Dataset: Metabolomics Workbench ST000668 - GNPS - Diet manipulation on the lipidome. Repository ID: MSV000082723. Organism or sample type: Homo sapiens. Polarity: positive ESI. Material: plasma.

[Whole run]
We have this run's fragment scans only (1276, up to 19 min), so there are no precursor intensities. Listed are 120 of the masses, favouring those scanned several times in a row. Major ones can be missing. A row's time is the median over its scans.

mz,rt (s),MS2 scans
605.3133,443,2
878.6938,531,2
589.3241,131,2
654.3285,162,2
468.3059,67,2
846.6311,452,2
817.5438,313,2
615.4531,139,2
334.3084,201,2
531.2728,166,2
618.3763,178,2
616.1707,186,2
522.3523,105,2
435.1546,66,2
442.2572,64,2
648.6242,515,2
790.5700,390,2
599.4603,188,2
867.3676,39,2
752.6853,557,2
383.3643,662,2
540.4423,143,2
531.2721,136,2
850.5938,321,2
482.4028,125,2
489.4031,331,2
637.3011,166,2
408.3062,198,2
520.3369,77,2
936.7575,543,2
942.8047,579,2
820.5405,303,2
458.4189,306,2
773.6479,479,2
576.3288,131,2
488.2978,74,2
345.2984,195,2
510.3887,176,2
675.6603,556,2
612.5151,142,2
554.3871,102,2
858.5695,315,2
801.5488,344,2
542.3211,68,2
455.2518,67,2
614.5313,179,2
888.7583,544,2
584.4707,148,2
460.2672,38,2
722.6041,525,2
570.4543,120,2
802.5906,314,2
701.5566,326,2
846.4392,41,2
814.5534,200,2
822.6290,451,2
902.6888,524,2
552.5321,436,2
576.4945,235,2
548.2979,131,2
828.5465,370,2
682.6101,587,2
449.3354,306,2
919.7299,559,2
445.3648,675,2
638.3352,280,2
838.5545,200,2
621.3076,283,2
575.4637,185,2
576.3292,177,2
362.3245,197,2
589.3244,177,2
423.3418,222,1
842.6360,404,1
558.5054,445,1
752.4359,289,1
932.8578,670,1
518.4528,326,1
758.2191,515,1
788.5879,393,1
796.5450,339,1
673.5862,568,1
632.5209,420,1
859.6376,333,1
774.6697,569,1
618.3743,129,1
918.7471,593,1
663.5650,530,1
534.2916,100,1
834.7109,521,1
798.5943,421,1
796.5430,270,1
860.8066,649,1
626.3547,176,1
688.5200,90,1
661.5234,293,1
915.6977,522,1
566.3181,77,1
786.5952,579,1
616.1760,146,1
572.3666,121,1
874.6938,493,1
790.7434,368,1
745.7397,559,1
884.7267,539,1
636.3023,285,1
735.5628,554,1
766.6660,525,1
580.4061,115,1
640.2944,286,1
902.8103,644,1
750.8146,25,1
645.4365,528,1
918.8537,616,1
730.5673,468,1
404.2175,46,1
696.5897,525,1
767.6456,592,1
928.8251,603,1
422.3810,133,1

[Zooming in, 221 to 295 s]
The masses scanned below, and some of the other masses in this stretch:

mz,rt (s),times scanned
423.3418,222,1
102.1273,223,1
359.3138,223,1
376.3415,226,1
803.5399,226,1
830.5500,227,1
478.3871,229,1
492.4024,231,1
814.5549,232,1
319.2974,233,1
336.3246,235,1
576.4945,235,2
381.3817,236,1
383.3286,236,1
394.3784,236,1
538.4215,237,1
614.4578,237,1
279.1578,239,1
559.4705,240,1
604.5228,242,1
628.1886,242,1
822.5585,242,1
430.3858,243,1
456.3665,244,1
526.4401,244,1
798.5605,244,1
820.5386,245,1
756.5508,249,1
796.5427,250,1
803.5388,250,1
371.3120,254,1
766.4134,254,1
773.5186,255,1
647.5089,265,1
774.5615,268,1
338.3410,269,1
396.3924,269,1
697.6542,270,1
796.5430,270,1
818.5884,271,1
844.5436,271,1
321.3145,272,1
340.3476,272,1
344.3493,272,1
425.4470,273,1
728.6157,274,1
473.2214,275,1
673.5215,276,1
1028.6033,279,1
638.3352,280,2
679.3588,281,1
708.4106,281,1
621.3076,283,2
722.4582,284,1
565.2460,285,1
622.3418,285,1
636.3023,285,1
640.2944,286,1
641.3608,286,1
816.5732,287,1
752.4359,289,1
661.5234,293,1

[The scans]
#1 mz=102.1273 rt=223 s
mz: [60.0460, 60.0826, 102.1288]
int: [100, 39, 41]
Best ion formula, uncertain: C6H16N+. Some main peaks are unassigned, so the spectrum may be mixed.

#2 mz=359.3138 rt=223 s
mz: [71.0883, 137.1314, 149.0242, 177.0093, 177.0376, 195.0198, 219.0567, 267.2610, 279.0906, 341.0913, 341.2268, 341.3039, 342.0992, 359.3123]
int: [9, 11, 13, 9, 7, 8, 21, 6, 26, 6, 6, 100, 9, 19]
Ion formula C21H43O4+; adduct and structure open.
Peak formulas, by exact mass: 359.3123: precursor | 341.3039: C21H41O3+ (H2O lost) | 137.1314: C10H17+

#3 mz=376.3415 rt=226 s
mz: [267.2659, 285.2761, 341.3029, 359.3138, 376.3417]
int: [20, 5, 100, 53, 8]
C21H46NO4+; most likely C21H42O4 as [M+NH4]+. No structure assigned. Class: Glycerolipids.
Peak formulas, by exact mass: 376.3417: precursor | 359.3138: C21H43O4+ (NH3 lost) | 341.3029: C21H41O3+ (H2O + NH3 lost)

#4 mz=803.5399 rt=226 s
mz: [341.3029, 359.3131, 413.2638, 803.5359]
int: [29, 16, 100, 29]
Best ion formula, uncertain: C48H76NaO8+. Class: Steroids and steroid derivatives.
Peak formulas, by exact mass: 803.5359: precursor | 413.2638: C24H38NaO4+ | 359.3131: C21H43O4+ | 341.3029: C21H41O3+

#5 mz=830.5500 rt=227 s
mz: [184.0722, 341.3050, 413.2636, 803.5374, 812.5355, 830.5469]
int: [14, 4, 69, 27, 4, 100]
Best ion formula, uncertain: C44H81NO11P+.
Peak formulas, by exact mass: 830.5469: precursor | 803.5374: C43H80O11P+ (HCN lost) | 413.2636: C19H42O7P+ | 341.3050: C21H41O3+ | 184.0722: C5H15NO4P+
Chance of each structure for C44H80NO11P [M+H]+: 0.11 CCCCCC=CCC1C(O)CC(=O)C1CC1OC1CCCC(=O)OC(COC(=O)CCCCCCCCCCCCCCC)COP(=O)([O-])OCC[N+](C)(C)C | 0.03 p-isopge2-pc, CCCCCCCCCCCCCCCC(=O)OCC(COP(=O)([O-])OCC[N+](C)(C)C)OC(=O)CCCC=CCC1C(=O)CC(O)C1C=CC(O)CCCCC | 0.86 not listed

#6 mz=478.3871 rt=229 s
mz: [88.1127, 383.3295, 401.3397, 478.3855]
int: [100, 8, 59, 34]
Best ion formula, uncertain: C29H52NO4+. This scan alone may not settle the call.
Peak formulas, by exact mass: 478.3855: precursor | 401.3397: C27H45O2+ (C2H7NO2 lost) | 383.3295: C27H43O+ | 88.1127: C5H14N+

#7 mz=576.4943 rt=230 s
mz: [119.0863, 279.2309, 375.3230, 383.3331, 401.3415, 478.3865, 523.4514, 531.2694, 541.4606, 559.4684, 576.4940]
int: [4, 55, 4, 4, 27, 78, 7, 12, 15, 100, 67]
Ion formula C36H66NO4+; adduct and structure open.
Peak formulas, by exact mass: 576.4940: precursor | 559.4684: C36H63O4+ (NH3 lost) | 541.4606: C36H61O3+ (H2O + NH3 lost) | 523.4514: C36H59O2+ (2 H2O + NH3 lost) | 478.3865: C29H52NO4+ (C7H14 lost) | 401.3415: C27H45O2+ (C9H21NO2 lost) | 375.3230: C25H43O2+ | 279.2309: C18H31O2+

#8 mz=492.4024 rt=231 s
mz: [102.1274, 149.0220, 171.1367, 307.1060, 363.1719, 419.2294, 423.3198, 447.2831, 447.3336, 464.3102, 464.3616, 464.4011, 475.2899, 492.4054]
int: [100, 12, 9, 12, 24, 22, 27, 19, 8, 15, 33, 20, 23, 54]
Best ion formula, uncertain: C30H54NO4+.

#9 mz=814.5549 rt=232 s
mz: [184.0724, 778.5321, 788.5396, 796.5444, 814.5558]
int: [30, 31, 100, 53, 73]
Probably PC 36:4;O2, C44H80NO10P, as [M+H]+.
Peak formulas, by exact mass: 814.5558: precursor | 796.5444: C44H79NO9P+ (H2O lost) | 788.5396: C42H79NO10P+ (C2H2 lost) | 778.5321: C44H77NO8P+ (2 H2O lost) | 184.0724: C5H15NO4P+

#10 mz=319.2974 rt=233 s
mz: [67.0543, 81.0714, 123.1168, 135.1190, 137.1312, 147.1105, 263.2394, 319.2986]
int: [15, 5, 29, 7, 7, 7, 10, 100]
Best ion formula, uncertain: C22H39O+.
Peak formulas, by exact mass: 319.2986: precursor | 137.1312: C10H17+ (C12H22O lost) | 123.1168: C9H15+ (C13H24O lost) | 67.0543: C5H7+
Chance of each structure for C22H38O [M+H]+: 0.08 docosa-13,16,19-trienal, CCC=CCC=CCC=CCCCCCCCCCCCC=O | 0.92 not listed

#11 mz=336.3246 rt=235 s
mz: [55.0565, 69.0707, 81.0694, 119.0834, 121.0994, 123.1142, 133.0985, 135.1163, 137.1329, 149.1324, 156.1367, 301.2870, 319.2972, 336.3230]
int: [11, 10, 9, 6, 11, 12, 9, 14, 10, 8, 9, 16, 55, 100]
Ion formula C22H42NO+; adduct and structure open.
Peak formulas, by exact mass: 336.3230: precursor | 319.2972: C22H39O+ (NH3 lost) | 301.2870: C22H37+ (H2O + NH3 lost) | 149.1324: C11H17+ (C11H25NO lost) | 137.1329: C10H17+ (C12H25NO lost) | 135.1163: C10H15+ | 81.0694: C6H9+

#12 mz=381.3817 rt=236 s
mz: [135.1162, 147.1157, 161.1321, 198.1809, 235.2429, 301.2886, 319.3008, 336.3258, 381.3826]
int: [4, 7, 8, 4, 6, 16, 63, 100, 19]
Best ion formula, uncertain: C24H49N2O+.
Peak formulas, by exact mass: 381.3826: precursor | 336.3258: C22H42NO+ (C2H7N lost) | 161.1321: C12H17+ | 147.1157: C11H15+ | 135.1162: C10H15+

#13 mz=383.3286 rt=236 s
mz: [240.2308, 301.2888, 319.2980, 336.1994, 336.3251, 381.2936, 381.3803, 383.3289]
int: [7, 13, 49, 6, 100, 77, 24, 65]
Best ion formula, uncertain: C27H43O+. This ion alone may not settle the call. Some main peaks are unassigned, so the spectrum may be mixed.

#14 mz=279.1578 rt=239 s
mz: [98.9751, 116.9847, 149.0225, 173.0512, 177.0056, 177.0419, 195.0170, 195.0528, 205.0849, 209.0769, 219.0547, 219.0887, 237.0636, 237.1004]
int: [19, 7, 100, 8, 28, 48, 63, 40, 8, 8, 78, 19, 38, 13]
C16H23O4+; most likely C16H22O4 as [M+H]+. No structure assigned. Some main peaks are unassigned, so the spectrum may be mixed.

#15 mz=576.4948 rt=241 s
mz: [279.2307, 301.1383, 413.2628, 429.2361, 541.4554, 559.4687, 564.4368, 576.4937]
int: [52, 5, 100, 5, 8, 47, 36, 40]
Best ion formula, uncertain: C36H66NO4+.

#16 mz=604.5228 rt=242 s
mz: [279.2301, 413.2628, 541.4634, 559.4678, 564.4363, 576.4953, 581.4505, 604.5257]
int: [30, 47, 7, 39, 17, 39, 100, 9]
Precursor loses C2H4 to 576.4953, C2H7N to 559.4678. Formula: undetermined. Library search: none.

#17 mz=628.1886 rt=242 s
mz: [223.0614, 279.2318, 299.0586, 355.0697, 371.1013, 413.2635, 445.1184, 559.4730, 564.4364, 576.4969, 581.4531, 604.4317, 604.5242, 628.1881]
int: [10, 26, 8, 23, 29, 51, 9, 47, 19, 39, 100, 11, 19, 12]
Likely siloxane background ion. This scan alone may not settle the call.

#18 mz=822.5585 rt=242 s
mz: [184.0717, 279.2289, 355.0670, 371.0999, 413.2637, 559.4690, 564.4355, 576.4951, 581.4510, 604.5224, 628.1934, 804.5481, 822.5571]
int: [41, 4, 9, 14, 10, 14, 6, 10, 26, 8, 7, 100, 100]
Probably PC 38:6;O, C46H80NO9P, as [M+H]+. This scan alone may not settle the call.
Peak formulas, by exact mass: 822.5571: precursor | 804.5481: C46H79NO8P+ (H2O lost) | 581.4510: C31H66O7P+ | 576.4951: C36H66NO4+ | 564.4355: C30H63NO6P+ | 559.4690: C36H63O4+ | 413.2637: C19H42O7P+

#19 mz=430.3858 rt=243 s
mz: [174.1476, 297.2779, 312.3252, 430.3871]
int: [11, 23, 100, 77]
Best ion formula, uncertain: C25H52NO4+. This scan alone may not settle the call.
Peak formulas, by exact mass: 430.3871: precursor | 312.3252: C20H42NO+ (C5H10O3 lost) | 297.2779: C19H37O2+ (C6H15NO2 lost) | 174.1476: C9H20NO2+

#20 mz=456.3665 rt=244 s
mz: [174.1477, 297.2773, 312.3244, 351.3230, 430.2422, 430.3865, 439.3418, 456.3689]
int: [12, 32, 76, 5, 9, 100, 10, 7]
Best ion formula, uncertain: C26H50NO5+. This scan alone may not settle the call.
Peak formulas, by exact mass: 456.3689: precursor | 439.3418: C26H47O5+ (NH3 lost) | 351.3230: C23H43O2+ (C3H7NO3 lost) | 312.3244: C20H42NO+ (C6H8O4 lost) | 297.2773: C19H37O2+ (C7H13NO3 lost) | 174.1477: C9H20NO2+

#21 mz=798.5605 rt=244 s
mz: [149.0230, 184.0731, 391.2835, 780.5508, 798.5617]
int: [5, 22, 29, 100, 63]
C44H81NO9P+; most likely C44H80NO9P as [M+H]+. No structure assigned. Class: Glycerophospholipids.
Peak formulas, by exact mass: 798.5617: precursor | 780.5508: C44H79NO8P+ (H2O lost) | 391.2835: C24H39O4+ | 184.0731: C5H15NO4P+ | 149.0230: C8H5O3+

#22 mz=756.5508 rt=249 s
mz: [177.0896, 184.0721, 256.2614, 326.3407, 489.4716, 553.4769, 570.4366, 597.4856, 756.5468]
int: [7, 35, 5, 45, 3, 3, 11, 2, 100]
PC 34:3, C42H78NO8P, [M+H]+; phosphatidylcholine by its class-specific fragments.
Peak formulas, by exact mass: 756.5468: precursor | 326.3407: C21H44NO+ | 256.2614: C16H34NO+ | 184.0721: C5H15NO4P+ | 177.0896: C11H13O2+

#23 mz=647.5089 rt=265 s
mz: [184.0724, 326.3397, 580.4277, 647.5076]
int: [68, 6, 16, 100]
Lipid: SM 30:1;O2 (C35H71N2O6P, [M+H]+).
Peak formulas, by exact mass: 647.5076: precursor | 326.3397: C21H44NO+ | 184.0724: C5H15NO4P+

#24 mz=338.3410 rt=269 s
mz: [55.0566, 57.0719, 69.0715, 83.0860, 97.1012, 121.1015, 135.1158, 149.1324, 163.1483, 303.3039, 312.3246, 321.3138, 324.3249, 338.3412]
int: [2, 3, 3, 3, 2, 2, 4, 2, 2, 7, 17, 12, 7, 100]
Ion formula C22H44NO+; adduct and structure open. Class: Fatty Acyls.
Peak formulas, by exact mass: 338.3412: precursor | 324.3249: C21H42NO+ (CH2 lost) | 321.3138: C22H41O+ (NH3 lost) | 312.3246: C20H42NO+ (C2H2 lost) | 303.3039: C22H39+ (H2O + NH3 lost) | 163.1483: C12H19+ | 149.1324: C11H17+ | 135.1158: C10H15+ | 121.1015: C9H13+ | 97.1012: C7H13+ | 83.0860: C6H11+

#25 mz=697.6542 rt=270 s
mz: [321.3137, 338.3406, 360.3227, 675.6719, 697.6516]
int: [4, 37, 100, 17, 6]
Ion formula C44H86N2NaO2+; adduct and structure open.
Peak formulas, by exact mass: 697.6516: precursor | 360.3227: C22H43NNaO+ | 338.3406: C22H44NO+ | 321.3137: C22H41O+

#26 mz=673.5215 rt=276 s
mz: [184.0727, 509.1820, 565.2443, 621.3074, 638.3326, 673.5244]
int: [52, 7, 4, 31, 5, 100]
Level 3: SM 32:2;O2 | C37H73N2O6P | [M+H]+.
Peak formulas, by exact mass: 673.5244: precursor | 184.0727: C5H15NO4P+

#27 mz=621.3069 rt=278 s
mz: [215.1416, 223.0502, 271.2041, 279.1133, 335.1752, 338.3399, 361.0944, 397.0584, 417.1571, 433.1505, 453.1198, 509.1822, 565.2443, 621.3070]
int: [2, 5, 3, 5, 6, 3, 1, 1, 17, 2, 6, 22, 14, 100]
C33H51O7P2+; most likely C33H50O7P2 as [M+H]+. No structure assigned.
Peak formulas, by exact mass: 621.3070: precursor | 565.2443: C29H43O7P2+ (C4H8 lost) | 509.1822: C25H35O7P2+ (C8H16 lost) | 453.1198: C21H27O7P2+ (C12H24 lost) | 433.1505: C19H31O7P2+ (C14H20 lost) | 417.1571: C19H31O6P2+ | 397.0584: C17H19O7P2+ | 361.0944: C15H23O6P2+ | 279.1133: C15H20O3P+ | 271.2041: C19H27O+ | 223.0502: C11H12O3P+ | 215.1416: C15H19O+

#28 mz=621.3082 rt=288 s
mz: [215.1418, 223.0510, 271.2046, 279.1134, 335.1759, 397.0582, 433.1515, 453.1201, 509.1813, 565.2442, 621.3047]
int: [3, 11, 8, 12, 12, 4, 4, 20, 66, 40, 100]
C33H51O7P2+; most likely C33H50O7P2 as [M+H]+. No structure assigned. Class: Benzene and substituted derivatives.
Peak formulas, by exact mass: 621.3047: precursor | 565.2442: C29H43O7P2+ (C4H8 lost) | 509.1813: C25H35O7P2+ (C8H16 lost) | 453.1201: C21H27O7P2+ (C12H24 lost) | 433.1515: C19H31O7P2+ (C14H20 lost) | 397.0582: C17H19O7P2+ | 335.1759: C19H28O3P+ | 279.1134: C15H20O3P+ | 271.2046: C19H27O+ | 223.0510: C11H12O3P+ | 215.1418: C15H19O+

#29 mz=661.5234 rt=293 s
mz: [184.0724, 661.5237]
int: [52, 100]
[M+H]+ of SM 31:1;O2, C36H73N2O6P (rule-based lipid annotation).
Peak formulas, by exact mass: 661.5237: precursor | 184.0724: C5H15NO4P+

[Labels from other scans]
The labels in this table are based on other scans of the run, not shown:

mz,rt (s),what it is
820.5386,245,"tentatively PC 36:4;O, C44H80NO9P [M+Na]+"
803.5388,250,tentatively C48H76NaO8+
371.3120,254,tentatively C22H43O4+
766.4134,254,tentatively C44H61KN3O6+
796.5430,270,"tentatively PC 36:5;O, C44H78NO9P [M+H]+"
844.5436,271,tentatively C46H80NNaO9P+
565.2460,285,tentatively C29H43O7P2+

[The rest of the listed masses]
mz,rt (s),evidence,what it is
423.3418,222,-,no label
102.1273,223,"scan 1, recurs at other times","tentatively C6H16N+ (the spectrum may be mixed) (perhaps background, or a peak's tail)"
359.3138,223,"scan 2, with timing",probably [M+H]+ of the molecule that gives 376.3415 (C21H42O4)
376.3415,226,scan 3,probably C21H42O4 [M+NH4]+
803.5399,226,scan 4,tentatively C48H76NaO8+
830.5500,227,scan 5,tentatively C44H81NO11P+
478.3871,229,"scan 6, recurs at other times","tentatively C29H52NO4+ (perhaps background, or a peak's tail)"
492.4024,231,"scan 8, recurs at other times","tentatively C30H54NO4+ (perhaps background, or a peak's tail)"
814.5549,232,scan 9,"likely PC 36:4;O2, C44H80NO10P [M+H]+"
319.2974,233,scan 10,tentatively C22H39O+
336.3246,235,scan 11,C22H42NO+
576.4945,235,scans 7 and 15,C36H66NO4+
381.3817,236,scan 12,tentatively C24H49N2O+
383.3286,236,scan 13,tentatively C27H43O+ (the spectrum may be mixed)
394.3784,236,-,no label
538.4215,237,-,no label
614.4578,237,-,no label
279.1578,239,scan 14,probably C16H22O4 [M+H]+ (the spectrum may be mixed)
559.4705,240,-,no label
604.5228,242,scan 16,no label
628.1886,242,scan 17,probably a siloxane background ion
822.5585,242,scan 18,"likely PC 38:6;O, C46H80NO9P [M+H]+"
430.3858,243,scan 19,tentatively C25H52NO4+
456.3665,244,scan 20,tentatively C26H50NO5+
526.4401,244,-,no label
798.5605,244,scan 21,probably C44H80NO9P [M+H]+
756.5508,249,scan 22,"PC 34:3, C42H78NO8P [M+H]+"
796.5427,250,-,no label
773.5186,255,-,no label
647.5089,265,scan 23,"SM 30:1;O2, C35H71N2O6P [M+H]+"
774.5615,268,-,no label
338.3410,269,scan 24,C22H44NO+
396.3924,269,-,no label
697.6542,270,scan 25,C44H86N2NaO2+
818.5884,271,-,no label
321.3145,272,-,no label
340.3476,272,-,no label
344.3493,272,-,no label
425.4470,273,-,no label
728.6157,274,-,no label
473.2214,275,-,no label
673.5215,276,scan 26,"SM 32:2;O2, C37H73N2O6P [M+H]+"
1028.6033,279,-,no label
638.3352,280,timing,probably [M+NH4]+ of the molecule that gives 621.3076 (C33H50O7P2)
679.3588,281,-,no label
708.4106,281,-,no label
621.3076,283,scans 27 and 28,probably C33H50O7P2 [M+H]+
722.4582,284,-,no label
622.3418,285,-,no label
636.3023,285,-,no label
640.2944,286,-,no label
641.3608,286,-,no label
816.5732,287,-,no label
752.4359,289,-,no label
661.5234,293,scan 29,"SM 31:1;O2, C36H73N2O6P [M+H]+"

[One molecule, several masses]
- At 226 s, 2 masses probably come from one molecule, C21H42O4: 376.3415 [M+NH4]+ and 359.3138 [M+H]+.
- At 283 s, 2 masses probably come from one molecule, C33H50O7P2: 621.3076 [M+H]+ and 638.3352 [M+NH4]+.